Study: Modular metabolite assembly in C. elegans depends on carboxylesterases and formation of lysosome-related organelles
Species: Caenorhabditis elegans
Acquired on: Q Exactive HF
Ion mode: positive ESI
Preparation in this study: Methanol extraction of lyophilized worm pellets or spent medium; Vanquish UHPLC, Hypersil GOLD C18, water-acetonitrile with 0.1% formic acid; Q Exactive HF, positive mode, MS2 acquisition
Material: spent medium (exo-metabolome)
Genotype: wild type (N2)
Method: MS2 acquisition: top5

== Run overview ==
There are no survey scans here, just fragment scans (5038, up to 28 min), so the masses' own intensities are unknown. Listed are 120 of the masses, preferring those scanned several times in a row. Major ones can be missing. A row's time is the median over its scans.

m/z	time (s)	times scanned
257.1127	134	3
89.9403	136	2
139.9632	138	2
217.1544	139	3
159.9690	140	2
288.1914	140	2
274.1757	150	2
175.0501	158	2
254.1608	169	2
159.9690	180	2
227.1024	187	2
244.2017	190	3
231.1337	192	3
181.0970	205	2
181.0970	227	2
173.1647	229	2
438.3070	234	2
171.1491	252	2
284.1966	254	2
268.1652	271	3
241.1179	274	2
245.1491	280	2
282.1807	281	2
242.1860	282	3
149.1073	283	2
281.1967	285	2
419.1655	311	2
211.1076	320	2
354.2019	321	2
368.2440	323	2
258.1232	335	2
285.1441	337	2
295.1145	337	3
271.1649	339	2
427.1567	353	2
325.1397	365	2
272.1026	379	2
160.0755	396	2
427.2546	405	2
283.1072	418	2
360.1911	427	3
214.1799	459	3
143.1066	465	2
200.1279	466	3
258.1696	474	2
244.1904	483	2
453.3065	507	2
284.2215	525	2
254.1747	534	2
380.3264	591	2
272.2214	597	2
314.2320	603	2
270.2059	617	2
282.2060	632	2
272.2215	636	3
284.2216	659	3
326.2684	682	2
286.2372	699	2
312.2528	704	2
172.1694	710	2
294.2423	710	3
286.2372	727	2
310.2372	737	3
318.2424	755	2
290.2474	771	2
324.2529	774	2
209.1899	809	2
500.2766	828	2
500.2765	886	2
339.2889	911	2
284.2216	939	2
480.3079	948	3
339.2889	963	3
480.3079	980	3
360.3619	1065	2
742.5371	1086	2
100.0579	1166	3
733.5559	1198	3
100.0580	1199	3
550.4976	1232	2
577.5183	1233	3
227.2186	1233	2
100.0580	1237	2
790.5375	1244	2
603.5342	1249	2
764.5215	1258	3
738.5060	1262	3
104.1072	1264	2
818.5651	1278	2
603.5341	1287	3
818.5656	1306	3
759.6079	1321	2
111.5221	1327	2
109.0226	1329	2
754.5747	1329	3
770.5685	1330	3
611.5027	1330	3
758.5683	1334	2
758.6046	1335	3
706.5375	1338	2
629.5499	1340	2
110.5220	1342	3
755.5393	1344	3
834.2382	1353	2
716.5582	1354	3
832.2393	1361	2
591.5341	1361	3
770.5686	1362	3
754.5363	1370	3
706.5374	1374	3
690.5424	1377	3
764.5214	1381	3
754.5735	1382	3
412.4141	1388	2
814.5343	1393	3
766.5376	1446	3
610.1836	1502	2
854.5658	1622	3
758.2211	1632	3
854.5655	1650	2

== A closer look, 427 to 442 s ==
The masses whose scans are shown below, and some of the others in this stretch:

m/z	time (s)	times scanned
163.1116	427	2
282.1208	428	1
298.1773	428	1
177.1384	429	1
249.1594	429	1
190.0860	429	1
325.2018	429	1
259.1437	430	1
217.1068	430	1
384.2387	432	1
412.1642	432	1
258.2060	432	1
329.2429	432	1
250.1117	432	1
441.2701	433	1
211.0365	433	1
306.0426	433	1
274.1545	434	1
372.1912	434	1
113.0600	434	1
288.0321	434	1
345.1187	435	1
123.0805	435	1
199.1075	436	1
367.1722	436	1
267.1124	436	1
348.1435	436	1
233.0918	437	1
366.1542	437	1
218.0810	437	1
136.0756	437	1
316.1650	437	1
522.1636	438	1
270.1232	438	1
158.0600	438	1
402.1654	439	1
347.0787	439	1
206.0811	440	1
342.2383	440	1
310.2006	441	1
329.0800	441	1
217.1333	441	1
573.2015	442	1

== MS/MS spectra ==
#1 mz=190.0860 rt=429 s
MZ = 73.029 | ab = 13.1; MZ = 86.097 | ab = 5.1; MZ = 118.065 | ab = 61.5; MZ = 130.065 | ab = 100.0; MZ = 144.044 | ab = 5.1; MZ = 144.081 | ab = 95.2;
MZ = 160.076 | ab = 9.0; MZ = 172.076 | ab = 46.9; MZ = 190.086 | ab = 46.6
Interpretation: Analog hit: Indolelactic acid | O=C(O)C(O)Cc1c[nH]c2ccccc12 | [M+H]+ | delta -15.9949 | -O. That gives C11H11NO2 ([M+H]+). The formula is firmer than the structure.
Annotated peaks: m/z 118.065 C8H8N+ (C3H4O2 lost); m/z 130.065 C9H8N+ (C2H4O2 lost); m/z 144.081 C10H10N+ (CH2O2 lost); m/z 160.076 C10H10NO+ (CH2O lost); m/z 172.076 C11H10NO+ (H2O lost); m/z 190.086 C11H12NO2+ (precursor)

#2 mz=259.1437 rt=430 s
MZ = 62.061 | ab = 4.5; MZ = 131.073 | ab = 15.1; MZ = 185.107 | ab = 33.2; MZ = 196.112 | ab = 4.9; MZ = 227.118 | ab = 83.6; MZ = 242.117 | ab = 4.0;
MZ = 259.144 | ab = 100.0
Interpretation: Likely formula C15H18N2O2 ([M+H]+, ion C15H19N2O2+).
Annotated peaks: m/z 62.061 C2H8NO+ (C13H11NO lost); m/z 131.073 C9H9N+•; m/z 185.107 C12H13N2+ (C3H6O2 lost); m/z 227.118 C14H15N2O+ (CH4O lost); m/z 259.144 C15H19N2O2+ (precursor)

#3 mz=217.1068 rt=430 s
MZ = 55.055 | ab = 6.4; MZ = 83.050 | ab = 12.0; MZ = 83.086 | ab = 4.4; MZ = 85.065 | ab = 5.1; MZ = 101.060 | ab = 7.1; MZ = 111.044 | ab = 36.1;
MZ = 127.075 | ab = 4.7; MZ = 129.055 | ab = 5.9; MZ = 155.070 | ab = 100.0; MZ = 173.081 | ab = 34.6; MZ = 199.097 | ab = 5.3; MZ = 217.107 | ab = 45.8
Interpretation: Tentatively Lactone G (AA-DEG), O=C1CCCCC(=O)OCCOCCO1 (C10H16O5, [M+H]+).
Structure candidates for C10H16O5 [M+H]+, most likely first: Lactone G (AA-DEG), O=C1CCCCC(=O)OCCOCCO1 (0.62); none of these (0.38)
Annotated peaks: m/z 55.055 C4H7+ (C6H10O5 lost); m/z 83.050 C5H7O+ (C5H10O4 lost); m/z 83.086 C6H11+ (C4H6O5 lost); m/z 85.065 C5H9O+ (C5H8O4 lost); m/z 101.060 C5H9O2+ (C5H8O3 lost); m/z 111.044 C6H7O2+ (C4H10O3 lost); m/z 127.075 C7H11O2+ (C3H6O3 lost); m/z 129.055 C6H9O3+ (C4H8O2 lost); m/z 155.070 C8H11O3+ (C2H6O2 lost); m/z 173.081 C8H13O4+ (C2H4O lost); m/z 199.097 C10H15O4+ (H2O lost); m/z 217.107 C10H17O5+ (precursor)

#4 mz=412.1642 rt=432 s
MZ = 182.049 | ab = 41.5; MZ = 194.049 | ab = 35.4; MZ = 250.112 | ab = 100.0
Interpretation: Likely formula C17H25N5O5S ([M+H]+, ion C17H26N5O5S+).
Structure candidates for C17H25N5O5S [M+H]+, most likely first: CSc1nc(NCC=C(C)C)c2ncn(C3OC(CO)C(O)C(O)C3O)c2n1 (in silico) (0.21); none of these (0.79)

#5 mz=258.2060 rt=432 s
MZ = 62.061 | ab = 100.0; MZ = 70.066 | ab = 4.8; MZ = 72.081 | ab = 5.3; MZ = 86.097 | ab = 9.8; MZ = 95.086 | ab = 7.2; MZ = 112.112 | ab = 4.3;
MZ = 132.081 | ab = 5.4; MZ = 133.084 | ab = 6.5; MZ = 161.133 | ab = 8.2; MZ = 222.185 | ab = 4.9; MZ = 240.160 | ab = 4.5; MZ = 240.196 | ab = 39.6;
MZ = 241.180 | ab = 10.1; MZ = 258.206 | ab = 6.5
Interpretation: Likely formula C14H27NO3 ([M+H]+, ion C14H28NO3+).
Structure candidates for C14H27NO3 [M+H]+, most likely first: CCC(=O)CCCCCCCCC(=O)NCCO (in silico) (0.15); CC(=O)CCCCCCCCCC(=O)NCCO (in silico) (0.04); none of these (0.81)
Annotated peaks: m/z 62.061 C2H8NO+ (C12H20O2 lost); m/z 70.066 C4H8N+ (C10H20O3 lost); m/z 72.081 C4H10N+ (C10H18O3 lost); m/z 86.097 C5H12N+ (C9H16O3 lost); m/z 95.086 C7H11+ (C7H17NO3 lost); m/z 112.112 C7H14N+ (C7H14O3 lost); m/z 132.081 C9H10N+; m/z 161.133 C12H17+; m/z 240.196 C14H26NO2+ (H2O lost); m/z 241.180 C14H25O3+ (NH3 lost); m/z 258.206 C14H28NO3+ (precursor)

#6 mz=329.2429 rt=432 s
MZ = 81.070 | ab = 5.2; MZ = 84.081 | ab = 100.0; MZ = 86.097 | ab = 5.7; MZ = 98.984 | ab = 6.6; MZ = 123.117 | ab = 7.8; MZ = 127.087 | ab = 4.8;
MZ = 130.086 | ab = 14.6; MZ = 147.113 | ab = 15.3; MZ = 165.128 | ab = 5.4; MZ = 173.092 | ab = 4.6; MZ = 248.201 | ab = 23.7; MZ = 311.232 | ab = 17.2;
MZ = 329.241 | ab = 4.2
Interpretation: Likely formula C17H32N2O4 ([M+H]+, ion C17H33N2O4+).
Annotated peaks: m/z 81.070 C6H9+; m/z 84.081 C5H10N+; m/z 86.097 C5H12N+; m/z 123.117 C9H15+; m/z 127.087 C6H11N2O+; m/z 130.086 C6H12NO2+ (C11H21NO2 lost); m/z 147.113 C6H15N2O2+ (C11H18O2 lost); m/z 165.128 C11H17O+ (C6H16N2O3 lost); m/z 173.092 C7H13N2O3+ (C10H20O lost); m/z 248.201 C16H26NO+; m/z 329.241 C17H33N2O4+ (precursor)

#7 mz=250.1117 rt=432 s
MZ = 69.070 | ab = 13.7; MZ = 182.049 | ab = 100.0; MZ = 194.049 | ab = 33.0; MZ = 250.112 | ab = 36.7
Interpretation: Likely formula C11H15N5S ([M+H]+, ion C11H16N5S+).
Structure candidates for C11H15N5S [M+H]+, most likely first: N-(3-methylbut-2-enyl)-2-methylsulfanyl-7H-purin-6-amine, CSc1nc(NCC=C(C)C)c2[nH]cnc2n1 (0.37); none of these (0.63)
Annotated peaks: m/z 69.070 C5H9+ (C6H7N5S lost); m/z 182.049 C6H8N5S+ (C5H8 lost); m/z 194.049 C7H8N5S+ (C4H8 lost); m/z 250.112 C11H16N5S+ (precursor)

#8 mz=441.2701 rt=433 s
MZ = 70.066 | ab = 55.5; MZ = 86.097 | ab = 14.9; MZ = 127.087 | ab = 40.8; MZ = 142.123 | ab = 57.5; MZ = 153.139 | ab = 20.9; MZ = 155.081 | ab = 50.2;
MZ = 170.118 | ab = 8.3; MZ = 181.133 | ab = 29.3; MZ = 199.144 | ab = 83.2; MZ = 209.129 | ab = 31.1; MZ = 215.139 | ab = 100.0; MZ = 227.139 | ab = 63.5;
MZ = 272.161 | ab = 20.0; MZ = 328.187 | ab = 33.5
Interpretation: Likely formula C21H36N4O6 ([M+H]+, ion C21H37N4O6+).
Annotated peaks: m/z 70.066 C4H8N+; m/z 86.097 C5H12N+; m/z 127.087 C6H11N2O+; m/z 142.123 C8H16NO+; m/z 153.139 C9H17N2+; m/z 155.081 C7H11N2O2+; m/z 170.118 C9H16NO2+; m/z 181.133 C10H17N2O+; m/z 199.144 C10H19N2O2+; m/z 209.129 C11H17N2O2+; m/z 215.139 C10H19N2O3+; m/z 227.139 C11H19N2O3+; m/z 272.161 C12H22N3O4+ (C9H15NO2 lost)

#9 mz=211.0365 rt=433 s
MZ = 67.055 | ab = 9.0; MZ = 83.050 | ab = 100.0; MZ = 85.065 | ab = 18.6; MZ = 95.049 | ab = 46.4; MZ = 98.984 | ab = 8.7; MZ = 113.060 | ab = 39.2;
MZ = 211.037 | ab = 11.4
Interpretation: The ion is C6H12O6P+.
Structure candidates for C6H11O6P [M+H]+, most likely first: CC1OC2COP(=O)(O)OC2C1O (0.08); CC1(O)COC2COP(=O)(O)OC21 (0.08); none of these (0.84)
Annotated peaks: m/z 67.055 C5H7+ (CH5O6P lost); m/z 83.050 C5H7O+ (CH5O5P lost); m/z 85.065 C5H9O+ (CH3O5P lost); m/z 95.049 C6H7O+; m/z 98.984 H4O4P+ (C6H8O2 lost); m/z 113.060 C6H9O2+ (H3PO4 lost); m/z 211.037 C6H12O6P+ (precursor)

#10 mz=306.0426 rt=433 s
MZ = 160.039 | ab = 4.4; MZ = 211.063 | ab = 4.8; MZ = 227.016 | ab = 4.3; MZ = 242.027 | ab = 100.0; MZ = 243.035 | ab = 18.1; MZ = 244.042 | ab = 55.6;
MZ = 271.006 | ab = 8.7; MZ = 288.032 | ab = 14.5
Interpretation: Likely formula C14H11NO5S ([M+H]+, ion C14H12NO5S+).
Annotated peaks: m/z 160.039 C9H6NO2+ (C5H6O3S lost); m/z 227.016 C13H7O2S+ (CH5NO3 lost); m/z 242.027 C13H8NO2S+ (CH2O2 + H2O lost); m/z 244.042 C13H10NO2S+ (CH2O3 lost)

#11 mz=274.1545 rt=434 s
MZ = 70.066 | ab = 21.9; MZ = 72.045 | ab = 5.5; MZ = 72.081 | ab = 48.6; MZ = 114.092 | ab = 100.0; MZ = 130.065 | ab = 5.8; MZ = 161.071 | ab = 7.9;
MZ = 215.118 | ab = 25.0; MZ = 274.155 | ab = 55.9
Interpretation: Ion formula probably C15H20N3O2+.
Annotated peaks: m/z 70.066 C4H8N+; m/z 72.045 C3H6NO+; m/z 72.081 C4H10N+; m/z 114.092 C6H12NO+ (C9H8N2O lost); m/z 130.065 C9H8N+ (C6H12N2O2 lost); m/z 161.071 C9H9N2O+ (C6H11NO lost); m/z 215.118 C13H15N2O+ (C2H5NO lost); m/z 274.155 C15H20N3O2+ (precursor)

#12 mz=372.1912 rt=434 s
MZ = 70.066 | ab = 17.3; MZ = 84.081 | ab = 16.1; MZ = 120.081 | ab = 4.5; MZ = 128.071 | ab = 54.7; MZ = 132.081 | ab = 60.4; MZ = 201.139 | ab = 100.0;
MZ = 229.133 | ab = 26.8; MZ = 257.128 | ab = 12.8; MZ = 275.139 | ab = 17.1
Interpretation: Likely formula C20H25N3O4 ([M+H]+, ion C20H26N3O4+). Class: Carboxylic acids and derivatives.
Annotated peaks: m/z 70.066 C4H8N+; m/z 84.081 C5H10N+; m/z 120.081 C8H10N+; m/z 128.071 C6H10NO2+; m/z 132.081 C9H10N+; m/z 201.139 C13H17N2+ (C7H9NO4 lost); m/z 229.133 C14H17N2O+ (C6H9NO3 lost); m/z 257.128 C15H17N2O2+ (C5H9NO2 lost)

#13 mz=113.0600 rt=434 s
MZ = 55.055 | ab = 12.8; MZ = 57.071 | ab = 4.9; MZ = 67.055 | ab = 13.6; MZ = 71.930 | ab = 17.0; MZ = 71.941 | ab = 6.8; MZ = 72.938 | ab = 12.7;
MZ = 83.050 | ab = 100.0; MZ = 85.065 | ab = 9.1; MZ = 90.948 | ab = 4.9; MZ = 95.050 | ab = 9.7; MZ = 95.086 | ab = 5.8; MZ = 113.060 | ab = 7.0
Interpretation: The ion is C6H9O2+.
Annotated peaks: m/z 55.055 C4H7+ (C2H2O2 lost); m/z 57.071 C4H9+ (C2O2 lost); m/z 67.055 C5H7+ (CH2O2 lost); m/z 83.050 C5H7O+ (CH2O lost); m/z 85.065 C5H9O+ (CO lost); m/z 95.050 C6H7O+ (H2O lost); m/z 113.060 C6H9O2+ (precursor)

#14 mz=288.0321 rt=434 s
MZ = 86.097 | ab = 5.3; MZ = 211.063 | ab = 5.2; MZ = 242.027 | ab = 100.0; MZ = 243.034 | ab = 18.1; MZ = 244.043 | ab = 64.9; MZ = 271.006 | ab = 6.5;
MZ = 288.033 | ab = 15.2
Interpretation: Elutes with scan 10, and the two masses fit one molecule, C14H11NO5S, as [M+H]+ there and [M+H-H2O]+ here. So this ion is probably C14H10NO4S+.

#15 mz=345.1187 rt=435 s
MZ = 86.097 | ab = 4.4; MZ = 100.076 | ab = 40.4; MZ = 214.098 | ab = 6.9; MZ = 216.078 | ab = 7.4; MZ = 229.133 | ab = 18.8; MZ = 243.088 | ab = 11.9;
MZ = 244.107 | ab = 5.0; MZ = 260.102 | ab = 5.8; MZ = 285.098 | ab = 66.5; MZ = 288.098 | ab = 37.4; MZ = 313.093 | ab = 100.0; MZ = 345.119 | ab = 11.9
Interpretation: Likely formula C16H16N4O5 ([M+H]+, ion C16H17N4O5+).

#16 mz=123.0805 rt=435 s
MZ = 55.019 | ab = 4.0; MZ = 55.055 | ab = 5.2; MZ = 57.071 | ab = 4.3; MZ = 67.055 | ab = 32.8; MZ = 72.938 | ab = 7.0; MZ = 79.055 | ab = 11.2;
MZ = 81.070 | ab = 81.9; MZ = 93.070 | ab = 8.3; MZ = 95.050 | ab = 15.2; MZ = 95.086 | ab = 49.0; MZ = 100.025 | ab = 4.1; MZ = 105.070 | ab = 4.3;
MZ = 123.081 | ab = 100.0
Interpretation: The ion is C8H11O+. Class: Phenols.
Annotated peaks: m/z 55.019 C3H3O+ (C5H8 lost); m/z 55.055 C4H7+ (C4H4O lost); m/z 57.071 C4H9+ (C4H2O lost); m/z 67.055 C5H7+ (C3H4O lost); m/z 79.055 C6H7+ (C2H4O lost); m/z 81.070 C6H9+ (C2H2O lost); m/z 93.070 C7H9+ (CH2O lost); m/z 95.050 C6H7O+ (C2H4 lost); m/z 95.086 C7H11+ (CO lost); m/z 105.070 C8H9+ (H2O lost); m/z 123.081 C8H11O+ (precursor)

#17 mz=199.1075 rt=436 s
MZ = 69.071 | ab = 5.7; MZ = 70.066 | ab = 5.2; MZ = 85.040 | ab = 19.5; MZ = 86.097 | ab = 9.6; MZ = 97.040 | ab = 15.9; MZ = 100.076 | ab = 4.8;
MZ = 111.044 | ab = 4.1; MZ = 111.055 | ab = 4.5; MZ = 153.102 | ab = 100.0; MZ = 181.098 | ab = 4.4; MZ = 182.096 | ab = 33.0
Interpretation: Likely formula C9H14N2O3 ([M+H]+, ion C9H15N2O3+).
Structure candidates for C9H14N2O3 [M+H]+, most likely first: 2-[(2-isocyanoacetyl)amino]-4-methylpentanoic acid, [C-]#[N+]CC(=O)NC(CC(C)C)C(=O)O (0.25); 4-methyl-2-(2-oxo-1H-imidazol-3-yl)pentanoic acid, CC(C)CC(C(=O)O)n1cc[nH]c1=O (0.07); none of these (0.68)
Annotated peaks: m/z 69.071 C5H9+ (C4H6N2O3 lost); m/z 70.066 C4H8N+ (C5H7NO3 lost); m/z 85.040 C3H5N2O+ (C6H10O2 lost); m/z 86.097 C5H12N+ (C4H3NO3 lost); m/z 97.040 C4H5N2O+ (C5H10O2 lost); m/z 100.076 C5H10NO+ (C4H5NO2 lost); m/z 111.044 C6H7O2+ (C3H8N2O lost); m/z 111.055 C5H7N2O+ (C4H8O2 lost); m/z 153.102 C8H13N2O+ (CH2O2 lost); m/z 181.098 C9H13N2O2+ (H2O lost)

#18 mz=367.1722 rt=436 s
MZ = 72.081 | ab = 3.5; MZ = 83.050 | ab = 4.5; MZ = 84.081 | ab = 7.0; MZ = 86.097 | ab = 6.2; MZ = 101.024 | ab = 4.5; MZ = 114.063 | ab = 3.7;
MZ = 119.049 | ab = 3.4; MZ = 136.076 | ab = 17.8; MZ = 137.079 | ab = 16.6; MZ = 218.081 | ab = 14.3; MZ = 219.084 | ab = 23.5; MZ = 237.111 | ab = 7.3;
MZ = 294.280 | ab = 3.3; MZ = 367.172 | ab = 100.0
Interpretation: Small ions: 136.076 C8H10NO+, 101.024 C4H5O3+, 86.097 C5H12N+, 84.081 C5H10N+, 83.050 C5H7O+, 72.081 C4H10N+. No formula scored well. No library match.

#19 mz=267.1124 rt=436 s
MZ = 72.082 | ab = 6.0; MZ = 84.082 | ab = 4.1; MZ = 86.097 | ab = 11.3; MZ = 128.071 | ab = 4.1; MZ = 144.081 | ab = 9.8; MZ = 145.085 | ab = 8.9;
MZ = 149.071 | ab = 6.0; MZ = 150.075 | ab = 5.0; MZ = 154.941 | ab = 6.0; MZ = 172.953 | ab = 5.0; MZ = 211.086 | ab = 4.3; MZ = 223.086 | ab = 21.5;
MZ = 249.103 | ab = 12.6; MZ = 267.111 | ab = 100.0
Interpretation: Mass differences fit H2O to 249.103. Small ions: 144.081 C10H10N+, 128.071 C6H10NO2+, 86.097 C5H12N+, 84.082 C5H10N+, 72.082 C4H10N+. No formula scored well. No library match.

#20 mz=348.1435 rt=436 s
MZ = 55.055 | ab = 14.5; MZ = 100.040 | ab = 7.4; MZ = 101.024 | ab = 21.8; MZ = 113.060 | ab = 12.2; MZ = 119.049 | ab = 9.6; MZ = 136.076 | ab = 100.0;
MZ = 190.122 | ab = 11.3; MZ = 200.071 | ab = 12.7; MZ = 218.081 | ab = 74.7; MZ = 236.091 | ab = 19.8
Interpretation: Ion formula probably C18H22NO6+.
Annotated peaks: m/z 55.055 C4H7+; m/z 100.040 C4H6NO2+; m/z 101.024 C4H5O3+; m/z 113.060 C6H9O2+; m/z 119.049 C8H7O+; m/z 136.076 C8H10NO+; m/z 190.122 C12H16NO+ (C6H6O5 lost); m/z 200.071 C12H10NO2+ (C6H12O4 lost); m/z 218.081 C12H12NO3+ (C6H10O3 lost); m/z 236.091 C12H14NO4+ (C6H8O2 lost)

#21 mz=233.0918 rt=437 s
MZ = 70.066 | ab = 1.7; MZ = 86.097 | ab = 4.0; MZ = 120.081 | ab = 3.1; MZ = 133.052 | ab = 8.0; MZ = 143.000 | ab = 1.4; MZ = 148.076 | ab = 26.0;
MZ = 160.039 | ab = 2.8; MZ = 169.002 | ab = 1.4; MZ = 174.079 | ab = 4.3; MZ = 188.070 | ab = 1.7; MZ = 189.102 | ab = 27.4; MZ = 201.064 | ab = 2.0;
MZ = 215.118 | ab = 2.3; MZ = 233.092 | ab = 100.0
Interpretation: Likely formula C12H12N2O3 ([M+H]+, ion C12H13N2O3+).
Annotated peaks: m/z 70.066 C4H8N+ (C8H5NO3 lost); m/z 120.081 C8H10N+ (C4H3NO3 lost); m/z 133.052 C8H7NO+•; m/z 148.076 C9H10NO+ (C3H3NO2 lost); m/z 160.039 C9H6NO2+ (C3H7NO lost); m/z 174.079 C10H10N2O+•; m/z 189.102 C11H13N2O+ (CO2 lost); m/z 233.092 C12H13N2O3+ (precursor)

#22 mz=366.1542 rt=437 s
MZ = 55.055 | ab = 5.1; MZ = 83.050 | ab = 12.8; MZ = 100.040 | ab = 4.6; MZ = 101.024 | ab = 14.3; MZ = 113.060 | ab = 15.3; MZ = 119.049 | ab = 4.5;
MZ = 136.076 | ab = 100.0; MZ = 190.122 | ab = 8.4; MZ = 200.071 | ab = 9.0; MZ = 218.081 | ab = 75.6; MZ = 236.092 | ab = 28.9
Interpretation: The ion is C18H24NO7+.
Annotated peaks: m/z 55.055 C4H7+; m/z 83.050 C5H7O+; m/z 100.040 C4H6NO2+; m/z 101.024 C4H5O3+; m/z 113.060 C6H9O2+; m/z 119.049 C8H7O+; m/z 136.076 C8H10NO+; m/z 190.122 C12H16NO+ (C6H8O6 lost); m/z 200.071 C12H10NO2+ (C6H14O5 lost); m/z 218.081 C12H12NO3+ (C6H12O4 lost); m/z 236.092 C12H14NO4+ (C6H10O3 lost)

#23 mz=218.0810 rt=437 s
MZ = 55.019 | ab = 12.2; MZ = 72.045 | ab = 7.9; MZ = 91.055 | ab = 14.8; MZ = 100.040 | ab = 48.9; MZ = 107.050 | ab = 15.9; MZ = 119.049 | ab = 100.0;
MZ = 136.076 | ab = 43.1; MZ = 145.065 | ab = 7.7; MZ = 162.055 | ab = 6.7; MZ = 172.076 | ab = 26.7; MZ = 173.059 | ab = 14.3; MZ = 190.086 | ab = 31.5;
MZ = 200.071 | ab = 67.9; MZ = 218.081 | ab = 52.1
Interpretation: The ion is C12H12NO3+.
Annotated peaks: m/z 55.019 C3H3O+ (C9H9NO2 lost); m/z 72.045 C3H6NO+ (C9H6O2 lost); m/z 91.055 C7H7+ (C5H5NO3 lost); m/z 100.040 C4H6NO2+ (C8H6O lost); m/z 107.050 C7H7O+ (C5H5NO2 lost); m/z 119.049 C8H7O+ (C4H5NO2 lost); m/z 136.076 C8H10NO+ (C4H2O2 lost); m/z 145.065 C10H9O+ (C2H3NO2 lost); m/z 162.055 C9H8NO2+ (C3H4O lost); m/z 172.076 C11H10NO+ (CH2O2 lost); m/z 173.059 C11H9O2+ (CH3NO lost); m/z 190.086 C11H12NO2+ (CO lost); m/z 200.071 C12H10NO2+ (H2O lost); m/z 218.081 C12H12NO3+ (precursor)

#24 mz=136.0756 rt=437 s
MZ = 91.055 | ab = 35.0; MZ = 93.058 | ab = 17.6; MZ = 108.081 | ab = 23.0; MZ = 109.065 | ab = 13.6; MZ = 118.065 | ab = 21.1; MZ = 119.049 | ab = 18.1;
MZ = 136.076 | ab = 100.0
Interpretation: The ion is C8H10NO+. May be an in-source fragment.
Annotated peaks: m/z 91.055 C7H7+ (CH3NO lost); m/z 93.058 C6H7N+•; m/z 108.081 C7H10N+ (CO lost); m/z 109.065 C7H9O+ (HCN lost); m/z 118.065 C8H8N+ (H2O lost); m/z 119.049 C8H7O+ (NH3 lost); m/z 136.076 C8H10NO+ (precursor)

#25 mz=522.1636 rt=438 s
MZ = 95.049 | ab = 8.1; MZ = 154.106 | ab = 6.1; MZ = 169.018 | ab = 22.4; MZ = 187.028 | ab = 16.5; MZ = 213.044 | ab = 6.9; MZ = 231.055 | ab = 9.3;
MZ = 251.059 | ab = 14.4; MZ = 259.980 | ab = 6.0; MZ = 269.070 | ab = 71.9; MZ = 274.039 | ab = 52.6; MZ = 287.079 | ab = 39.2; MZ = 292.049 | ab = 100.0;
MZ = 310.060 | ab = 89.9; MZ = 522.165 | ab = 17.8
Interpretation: Small ions: 95.049 C6H7O+. Formula candidates: C21H32NO12S+, score 0.26. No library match.

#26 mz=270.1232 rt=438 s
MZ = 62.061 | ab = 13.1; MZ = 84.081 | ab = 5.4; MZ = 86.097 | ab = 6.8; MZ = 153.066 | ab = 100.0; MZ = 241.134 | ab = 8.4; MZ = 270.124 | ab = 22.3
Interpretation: Best formula C15H15N3O2 as [M+H]+; not identified further.
Annotated peaks: m/z 62.061 C2H8NO+; m/z 84.081 C5H10N+ (C10H6N2O2 lost); m/z 153.066 C7H9N2O2+ (C8H7N lost); m/z 270.124 C15H16N3O2+ (precursor)

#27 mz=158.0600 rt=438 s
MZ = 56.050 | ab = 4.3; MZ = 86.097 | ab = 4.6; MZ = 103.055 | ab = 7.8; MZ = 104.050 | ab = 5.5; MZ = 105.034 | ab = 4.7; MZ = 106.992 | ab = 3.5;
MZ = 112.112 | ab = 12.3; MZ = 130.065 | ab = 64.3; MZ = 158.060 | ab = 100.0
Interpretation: The ion is C10H8NO+.
Annotated peaks: m/z 103.055 C8H7+ (C2HNO lost); m/z 104.050 C7H6N+ (C3H2O lost); m/z 105.034 C7H5O+ (C3H3N lost); m/z 130.065 C9H8N+ (CO lost); m/z 158.060 C10H8NO+ (precursor)

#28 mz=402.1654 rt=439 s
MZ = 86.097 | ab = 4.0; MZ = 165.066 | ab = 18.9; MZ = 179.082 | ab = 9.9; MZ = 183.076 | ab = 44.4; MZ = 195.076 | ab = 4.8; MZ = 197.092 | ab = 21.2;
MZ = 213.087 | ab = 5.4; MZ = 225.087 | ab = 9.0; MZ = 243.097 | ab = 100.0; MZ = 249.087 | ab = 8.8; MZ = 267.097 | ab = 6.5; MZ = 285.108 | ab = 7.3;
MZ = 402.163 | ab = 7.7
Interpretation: Likely formula C20H23N3O6 ([M+H]+, ion C20H24N3O6+).
Annotated peaks: m/z 86.097 C5H12N+; m/z 165.066 C8H9N2O2+; m/z 179.082 C9H11N2O2+; m/z 183.076 C8H11N2O3+; m/z 195.076 C9H11N2O3+; m/z 197.092 C9H13N2O3+; m/z 213.087 C9H13N2O4+ (C11H11NO2 lost); m/z 225.087 C10H13N2O4+ (C10H11NO2 lost); m/z 243.097 C10H15N2O5+ (C10H9NO lost); m/z 249.087 C12H13N2O4+ (C8H11NO2 lost); m/z 267.097 C12H15N2O5+ (C8H9NO lost); m/z 285.108 C12H17N2O6+ (C8H7N lost); m/z 402.163 C20H24N3O6+ (precursor)

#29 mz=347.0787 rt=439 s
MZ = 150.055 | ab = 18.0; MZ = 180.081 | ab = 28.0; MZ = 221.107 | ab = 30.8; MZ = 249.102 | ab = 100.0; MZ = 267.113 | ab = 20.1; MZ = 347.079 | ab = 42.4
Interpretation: Mass differences fit HPO3 to 267.113, H3PO4 to 249.102. Small ions: 150.055 C8H8NO2+. No formula scored well. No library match.

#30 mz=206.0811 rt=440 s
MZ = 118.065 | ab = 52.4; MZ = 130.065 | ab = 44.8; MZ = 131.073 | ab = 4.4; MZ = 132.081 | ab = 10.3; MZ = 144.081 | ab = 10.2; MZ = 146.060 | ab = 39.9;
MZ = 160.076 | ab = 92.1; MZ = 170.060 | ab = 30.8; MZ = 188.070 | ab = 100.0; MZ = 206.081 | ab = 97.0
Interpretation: Likely Indolelactic acid, O=C(O)C(O)Cc1c[nH]c2ccccc12 or a close isomer (C11H11NO3, [M+H]+).
Structure candidates for C11H11NO3 [M+H]+, most likely first: Indolelactic acid, O=C(O)C(O)Cc1c[nH]c2ccccc12 (0.45); none of these (0.55)
Annotated peaks: m/z 118.065 C8H8N+ (C3H4O3 lost); m/z 130.065 C9H8N+ (C2H4O3 lost); m/z 132.081 C9H10N+ (C2H2O3 lost); m/z 144.081 C10H10N+ (CH2O3 lost); m/z 146.060 C9H8NO+ (C2H4O2 lost); m/z 160.076 C10H10NO+ (CH2O2 lost); m/z 170.060 C11H8NO+ (2 H2O lost); m/z 188.070 C11H10NO2+ (H2O lost); m/z 206.081 C11H12NO3+ (precursor)

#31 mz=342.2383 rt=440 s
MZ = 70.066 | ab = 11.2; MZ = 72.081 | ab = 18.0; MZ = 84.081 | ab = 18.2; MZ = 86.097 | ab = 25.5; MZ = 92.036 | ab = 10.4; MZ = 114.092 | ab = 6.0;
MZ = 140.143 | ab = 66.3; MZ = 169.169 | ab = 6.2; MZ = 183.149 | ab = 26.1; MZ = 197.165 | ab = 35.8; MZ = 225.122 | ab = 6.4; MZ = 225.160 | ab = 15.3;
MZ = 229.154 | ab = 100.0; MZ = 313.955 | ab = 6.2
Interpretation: Likely formula C17H31N3O4 ([M+H]+, ion C17H32N3O4+).
Annotated peaks: m/z 70.066 C4H8N+; m/z 72.081 C4H10N+; m/z 84.081 C5H10N+; m/z 86.097 C5H12N+; m/z 92.036 C5H4N2+•; m/z 114.092 C6H12NO+; m/z 140.143 C9H18N+; m/z 183.149 C10H19N2O+ (C7H13NO3 lost); m/z 197.165 C11H21N2O+ (C6H11NO3 lost); m/z 225.160 C12H21N2O2+ (C5H11NO2 lost)

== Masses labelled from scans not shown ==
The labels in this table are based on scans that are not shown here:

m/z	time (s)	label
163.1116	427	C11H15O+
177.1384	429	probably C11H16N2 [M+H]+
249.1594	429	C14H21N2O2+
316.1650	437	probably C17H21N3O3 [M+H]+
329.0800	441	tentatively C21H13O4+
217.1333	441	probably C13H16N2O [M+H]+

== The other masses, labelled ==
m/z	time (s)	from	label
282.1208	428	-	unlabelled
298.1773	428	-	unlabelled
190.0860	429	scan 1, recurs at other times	probably C11H11NO2 [M+H]+ (perhaps background, or a peak's tail)
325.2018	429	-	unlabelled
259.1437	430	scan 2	probably C15H18N2O2 [M+H]+
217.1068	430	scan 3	tentatively Lactone G (AA-DEG), C10H16O5 [M+H]+, usually a lab contaminant
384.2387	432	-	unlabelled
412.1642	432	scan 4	probably C17H25N5O5S [M+H]+
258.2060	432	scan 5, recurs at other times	probably C14H27NO3 [M+H]+ (perhaps background, or a peak's tail)
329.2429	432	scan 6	probably C17H32N2O4 [M+H]+
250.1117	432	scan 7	probably C11H15N5S [M+H]+
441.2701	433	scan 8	probably C21H36N4O6 [M+H]+
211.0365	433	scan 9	C6H12O6P+
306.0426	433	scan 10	probably C14H11NO5S [M+H]+
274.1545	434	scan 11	tentatively C15H20N3O2+
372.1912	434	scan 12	probably C20H25N3O4 [M+H]+
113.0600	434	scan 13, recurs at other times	C6H9O2+ (perhaps background, or a peak's tail)
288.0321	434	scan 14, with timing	probably [M+H-H2O]+ of the molecule that gives 306.0426 (C14H11NO5S)
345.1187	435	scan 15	probably C16H16N4O5 [M+H]+
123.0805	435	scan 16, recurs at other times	C8H11O+ (perhaps background, or a peak's tail)
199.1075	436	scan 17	probably C9H14N2O3 [M+H]+
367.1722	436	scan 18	unlabelled
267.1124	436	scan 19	unlabelled
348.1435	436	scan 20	tentatively C18H22NO6+
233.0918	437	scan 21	probably C12H12N2O3 [M+H]+
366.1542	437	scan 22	C18H24NO7+
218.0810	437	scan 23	C12H12NO3+
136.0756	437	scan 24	C8H10NO+
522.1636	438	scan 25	unlabelled
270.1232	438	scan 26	probably C15H15N3O2 [M+H]+
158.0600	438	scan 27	C10H8NO+
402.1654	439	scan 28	probably C20H23N3O6 [M+H]+
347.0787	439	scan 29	unlabelled
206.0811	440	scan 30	likely Indolelactic acid or an isomer, C11H11NO3 [M+H]+
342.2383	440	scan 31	probably C17H31N3O4 [M+H]+
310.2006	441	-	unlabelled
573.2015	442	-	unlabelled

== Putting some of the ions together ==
- At 433 s, 2 masses probably come from one molecule, C14H11NO5S: 306.0426 [M+H]+ and 288.0321 [M+H-H2O]+.